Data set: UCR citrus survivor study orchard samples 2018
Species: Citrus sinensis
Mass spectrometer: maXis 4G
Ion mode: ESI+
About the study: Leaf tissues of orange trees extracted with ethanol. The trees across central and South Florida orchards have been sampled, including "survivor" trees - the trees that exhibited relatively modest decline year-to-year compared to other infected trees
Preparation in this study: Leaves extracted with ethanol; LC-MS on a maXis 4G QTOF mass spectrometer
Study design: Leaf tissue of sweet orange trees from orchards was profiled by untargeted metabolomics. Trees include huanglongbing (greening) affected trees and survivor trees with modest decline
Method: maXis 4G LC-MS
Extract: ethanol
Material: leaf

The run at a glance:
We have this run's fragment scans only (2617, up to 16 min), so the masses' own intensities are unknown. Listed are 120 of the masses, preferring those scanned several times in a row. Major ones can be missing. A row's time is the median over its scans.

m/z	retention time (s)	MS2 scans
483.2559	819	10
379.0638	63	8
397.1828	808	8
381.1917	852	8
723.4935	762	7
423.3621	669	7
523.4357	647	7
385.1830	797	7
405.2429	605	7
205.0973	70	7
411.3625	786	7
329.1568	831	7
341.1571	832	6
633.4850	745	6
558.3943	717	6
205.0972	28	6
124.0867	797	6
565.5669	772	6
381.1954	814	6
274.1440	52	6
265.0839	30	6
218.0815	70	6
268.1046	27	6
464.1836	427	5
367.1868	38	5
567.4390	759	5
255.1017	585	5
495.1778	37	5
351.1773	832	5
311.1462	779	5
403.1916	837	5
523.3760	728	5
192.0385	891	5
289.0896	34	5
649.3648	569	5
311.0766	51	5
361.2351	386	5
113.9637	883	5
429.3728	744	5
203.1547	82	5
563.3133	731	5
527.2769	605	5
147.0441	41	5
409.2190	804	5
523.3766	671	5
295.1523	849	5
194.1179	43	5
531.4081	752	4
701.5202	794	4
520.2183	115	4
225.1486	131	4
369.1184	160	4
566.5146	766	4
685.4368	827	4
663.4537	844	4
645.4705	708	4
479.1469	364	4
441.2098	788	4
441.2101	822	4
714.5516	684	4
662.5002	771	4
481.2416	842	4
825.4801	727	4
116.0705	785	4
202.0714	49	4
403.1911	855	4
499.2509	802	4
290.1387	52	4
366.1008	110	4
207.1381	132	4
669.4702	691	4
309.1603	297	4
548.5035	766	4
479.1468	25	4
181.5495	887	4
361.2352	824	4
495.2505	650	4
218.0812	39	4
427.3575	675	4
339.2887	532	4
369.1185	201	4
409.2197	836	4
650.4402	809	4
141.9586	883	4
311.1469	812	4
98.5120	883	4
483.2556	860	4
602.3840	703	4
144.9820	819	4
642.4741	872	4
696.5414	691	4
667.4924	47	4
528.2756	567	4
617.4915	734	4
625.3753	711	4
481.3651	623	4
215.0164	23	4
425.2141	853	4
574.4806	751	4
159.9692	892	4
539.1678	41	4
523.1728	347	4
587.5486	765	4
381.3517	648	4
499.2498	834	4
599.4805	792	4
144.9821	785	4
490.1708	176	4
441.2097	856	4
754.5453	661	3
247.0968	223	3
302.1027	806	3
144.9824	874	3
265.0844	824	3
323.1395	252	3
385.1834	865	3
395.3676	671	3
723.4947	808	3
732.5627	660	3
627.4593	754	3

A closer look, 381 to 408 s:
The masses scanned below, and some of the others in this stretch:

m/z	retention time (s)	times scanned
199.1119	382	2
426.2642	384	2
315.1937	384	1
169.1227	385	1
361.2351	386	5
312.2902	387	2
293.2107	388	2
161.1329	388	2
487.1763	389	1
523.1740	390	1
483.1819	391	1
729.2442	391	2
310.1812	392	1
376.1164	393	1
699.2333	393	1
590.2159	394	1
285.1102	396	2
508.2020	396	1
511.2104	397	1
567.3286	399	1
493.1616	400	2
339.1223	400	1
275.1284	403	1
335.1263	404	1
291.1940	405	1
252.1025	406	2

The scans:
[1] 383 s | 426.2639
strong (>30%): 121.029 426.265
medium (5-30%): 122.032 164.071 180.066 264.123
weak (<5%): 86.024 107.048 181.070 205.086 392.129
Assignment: Best ion formula, uncertain: C26H36NO4+.
Assigned peaks:
m/z 426.265 C26H36NO4+ (precursor)
m/z 264.123 C14H18NO4+ loss of C12H18
m/z 205.086 C12H13O3+
m/z 180.066 C9H10NO3+
m/z 164.071 C9H10NO2+
m/z 121.029 C7H5O2+

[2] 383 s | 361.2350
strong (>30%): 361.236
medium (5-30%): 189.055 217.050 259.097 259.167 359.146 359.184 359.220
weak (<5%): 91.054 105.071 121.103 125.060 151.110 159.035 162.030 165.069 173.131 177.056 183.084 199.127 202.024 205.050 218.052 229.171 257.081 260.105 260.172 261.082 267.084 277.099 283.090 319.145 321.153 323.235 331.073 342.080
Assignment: Best ion formula, uncertain: C20H34NaO4+.

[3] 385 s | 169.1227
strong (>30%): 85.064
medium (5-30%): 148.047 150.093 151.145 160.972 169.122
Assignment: Composition C10H17O2+; not identified further.
Assigned peaks:
m/z 169.122 C10H17O2+ (precursor)
m/z 85.064 C5H9O+ loss of C5H8O

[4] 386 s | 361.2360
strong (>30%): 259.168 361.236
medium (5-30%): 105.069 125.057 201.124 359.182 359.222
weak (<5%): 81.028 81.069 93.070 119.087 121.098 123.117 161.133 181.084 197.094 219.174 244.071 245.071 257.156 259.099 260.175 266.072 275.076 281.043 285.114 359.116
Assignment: Ion C20H34NaO4+, likely [M+Na]+ of C20H34O4; structure open.
Assigned peaks:
m/z 361.236 C20H34NaO4+ (precursor)
m/z 219.174 C15H23O+ loss of C5H11NaO3
m/z 201.124 C12H18NaO+ loss of C8H16O3
m/z 161.133 C12H17+
m/z 125.057 C5H10NaO2+
m/z 123.117 C9H15+
m/z 105.069 C8H9+
m/z 93.070 C7H9+
m/z 81.069 C6H9+

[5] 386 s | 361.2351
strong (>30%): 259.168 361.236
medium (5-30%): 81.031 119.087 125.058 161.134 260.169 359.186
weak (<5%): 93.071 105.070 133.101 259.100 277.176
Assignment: Ion C20H34NaO4+, likely [M+Na]+ of C20H34O4; structure open.
Assigned peaks:
m/z 361.236 C20H34NaO4+ (precursor)
m/z 277.176 C15H26NaO3+ loss of C5H8O
m/z 125.058 C5H10NaO2+
m/z 93.071 C7H9+
m/z 81.031 C3H6NaO+

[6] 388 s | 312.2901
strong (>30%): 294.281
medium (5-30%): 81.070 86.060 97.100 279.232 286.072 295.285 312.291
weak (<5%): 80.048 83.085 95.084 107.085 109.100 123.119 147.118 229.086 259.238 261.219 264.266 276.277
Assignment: Ion C19H38NO2+, likely [M+H]+ of C19H37NO2; structure open.
Assigned peaks:
m/z 312.291 C19H38NO2+ (precursor)
m/z 294.281 C19H36NO+ loss of H2O
m/z 109.100 C8H13+
m/z 86.060 C4H8NO+
m/z 81.070 C6H9+
m/z 80.048 C5H6N+

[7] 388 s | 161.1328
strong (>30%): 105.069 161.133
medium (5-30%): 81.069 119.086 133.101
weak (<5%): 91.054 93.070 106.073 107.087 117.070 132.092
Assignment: Composition C12H17+; not identified further.
Assigned peaks:
m/z 161.133 C12H17+ (precursor)
m/z 133.101 C10H13+ loss of C2H4
m/z 119.086 C9H11+ loss of C3H6
m/z 117.070 C9H9+ loss of C3H8
m/z 105.069 C8H9+ loss of C4H8
m/z 93.070 C7H9+ loss of C5H8
m/z 91.054 C7H7+ loss of C5H10
m/z 81.069 C6H9+ loss of C6H8

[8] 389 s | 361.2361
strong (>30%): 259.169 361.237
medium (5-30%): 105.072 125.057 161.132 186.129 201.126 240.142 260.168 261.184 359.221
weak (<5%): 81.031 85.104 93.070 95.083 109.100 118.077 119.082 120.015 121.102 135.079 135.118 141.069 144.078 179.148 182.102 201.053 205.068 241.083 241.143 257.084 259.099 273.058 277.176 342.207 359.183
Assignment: Ion C20H34NaO4+, likely [M+Na]+ of C20H34O4; structure open. Class: Prenol lipids.
Assigned peaks:
m/z 361.237 C20H34NaO4+ (precursor)
m/z 277.176 C15H26NaO3+ loss of C5H8O
m/z 261.184 C17H25O2+
m/z 259.169 C17H23O2+
m/z 201.126 C12H18NaO+ loss of C8H16O3
m/z 161.132 C12H17+
m/z 125.057 C5H10NaO2+
m/z 93.070 C7H9+
m/z 81.031 C3H6NaO+

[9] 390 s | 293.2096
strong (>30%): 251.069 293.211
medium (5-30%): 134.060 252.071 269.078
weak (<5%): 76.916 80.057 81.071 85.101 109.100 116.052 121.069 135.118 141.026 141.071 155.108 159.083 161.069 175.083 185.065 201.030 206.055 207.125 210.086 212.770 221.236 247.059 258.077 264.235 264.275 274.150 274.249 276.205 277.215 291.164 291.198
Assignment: Best ion formula, uncertain: C18H29O3+. This scan alone may not settle the call.

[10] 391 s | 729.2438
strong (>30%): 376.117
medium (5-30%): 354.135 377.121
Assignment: Composition C40H38N2NaO10+; not identified further.

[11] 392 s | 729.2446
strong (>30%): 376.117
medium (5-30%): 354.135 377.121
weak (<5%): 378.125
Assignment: Composition C40H38N2NaO10+; not identified further.

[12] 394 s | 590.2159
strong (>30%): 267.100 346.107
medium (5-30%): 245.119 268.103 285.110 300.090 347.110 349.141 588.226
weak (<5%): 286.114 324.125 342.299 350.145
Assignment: Best ion formula, uncertain: C34H33NNaO7+.
Assigned peaks:
m/z 349.141 C20H22NaO4+
m/z 245.119 C15H17O3+

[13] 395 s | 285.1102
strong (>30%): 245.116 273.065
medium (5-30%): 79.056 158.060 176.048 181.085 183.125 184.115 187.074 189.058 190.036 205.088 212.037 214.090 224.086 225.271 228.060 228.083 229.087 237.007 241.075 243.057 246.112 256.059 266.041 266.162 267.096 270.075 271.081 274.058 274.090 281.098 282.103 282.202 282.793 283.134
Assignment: Best ion formula, uncertain: C15H18NaO4+. Some main peaks are unassigned, so the spectrum may be mixed.

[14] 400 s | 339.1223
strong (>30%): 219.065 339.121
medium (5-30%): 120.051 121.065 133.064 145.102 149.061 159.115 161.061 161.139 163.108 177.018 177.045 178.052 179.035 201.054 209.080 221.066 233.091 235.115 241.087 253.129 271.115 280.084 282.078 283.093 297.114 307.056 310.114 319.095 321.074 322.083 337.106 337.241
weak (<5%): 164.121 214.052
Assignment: Best ion formula, uncertain: C20H19O5+.
Assigned peaks:
m/z 339.121 C20H19O5+ (precursor)
m/z 219.065 C12H11O4+ loss of C8H8O
m/z 209.080 C11H13O4+ loss of C9H6O
m/z 201.054 C12H9O3+ loss of C8H10O2
m/z 177.018 C9H5O4+ loss of C11H14O
m/z 149.061 C9H9O2+ loss of C11H10O3
m/z 145.102 C11H13+ loss of C9H6O5
m/z 133.064 C9H9O+
m/z 121.065 C8H9O+

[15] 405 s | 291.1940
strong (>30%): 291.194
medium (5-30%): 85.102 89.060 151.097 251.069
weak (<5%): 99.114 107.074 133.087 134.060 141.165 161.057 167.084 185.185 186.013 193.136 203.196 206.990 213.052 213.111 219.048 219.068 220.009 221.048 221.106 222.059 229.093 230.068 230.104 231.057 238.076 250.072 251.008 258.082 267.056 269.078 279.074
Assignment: By mass alone: 141.165 C10H21+, 133.087 C6H13O3+, 89.060 C4H9O2+, 85.102 C6H13+. Often a marker: 133.087 (polyethylene glycol unit), 89.060 (polyethylene glycol unit); isomers are possible.

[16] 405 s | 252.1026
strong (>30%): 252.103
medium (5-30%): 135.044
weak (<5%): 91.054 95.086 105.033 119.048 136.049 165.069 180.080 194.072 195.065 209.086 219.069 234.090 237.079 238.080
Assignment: Ion C16H14NO2+, likely [M+H]+ of C16H13NO2; structure open.
Assigned peaks:
m/z 252.103 C16H14NO2+ (precursor)
m/z 237.079 C15H11NO2+•
m/z 234.090 C16H12NO+ loss of H2O
m/z 165.069 C13H9+ loss of C3H5NO2
m/z 135.044 C8H7O2+ loss of C8H7N
m/z 119.048 C8H7O+ loss of C8H7NO
m/z 105.033 C7H5O+ loss of C9H9NO
m/z 91.054 C7H7+ loss of C9H7NO2

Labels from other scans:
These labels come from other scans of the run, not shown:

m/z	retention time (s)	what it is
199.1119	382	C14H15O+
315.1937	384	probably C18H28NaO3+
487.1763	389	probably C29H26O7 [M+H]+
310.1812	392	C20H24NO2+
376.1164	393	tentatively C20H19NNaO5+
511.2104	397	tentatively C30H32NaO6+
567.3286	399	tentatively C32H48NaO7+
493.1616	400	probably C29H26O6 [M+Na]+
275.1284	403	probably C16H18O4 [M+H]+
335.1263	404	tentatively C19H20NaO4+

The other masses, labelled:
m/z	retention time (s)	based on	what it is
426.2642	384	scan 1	tentatively C26H36NO4+
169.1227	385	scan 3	C10H17O2+
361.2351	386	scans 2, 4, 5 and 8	probably C20H34O4 [M+Na]+
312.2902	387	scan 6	probably C19H37NO2 [M+H]+
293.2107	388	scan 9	tentatively C18H29O3+
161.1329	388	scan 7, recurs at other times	C12H17+ (perhaps background, or a peak's tail)
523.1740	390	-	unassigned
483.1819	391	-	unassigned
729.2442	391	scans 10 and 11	C40H38N2NaO10+
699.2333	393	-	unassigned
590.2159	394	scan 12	tentatively C34H33NNaO7+
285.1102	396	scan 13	tentatively C15H18NaO4+ (the spectrum may be mixed)
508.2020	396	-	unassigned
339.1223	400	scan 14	tentatively C20H19O5+
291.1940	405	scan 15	unassigned
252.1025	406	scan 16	probably C16H13NO2 [M+H]+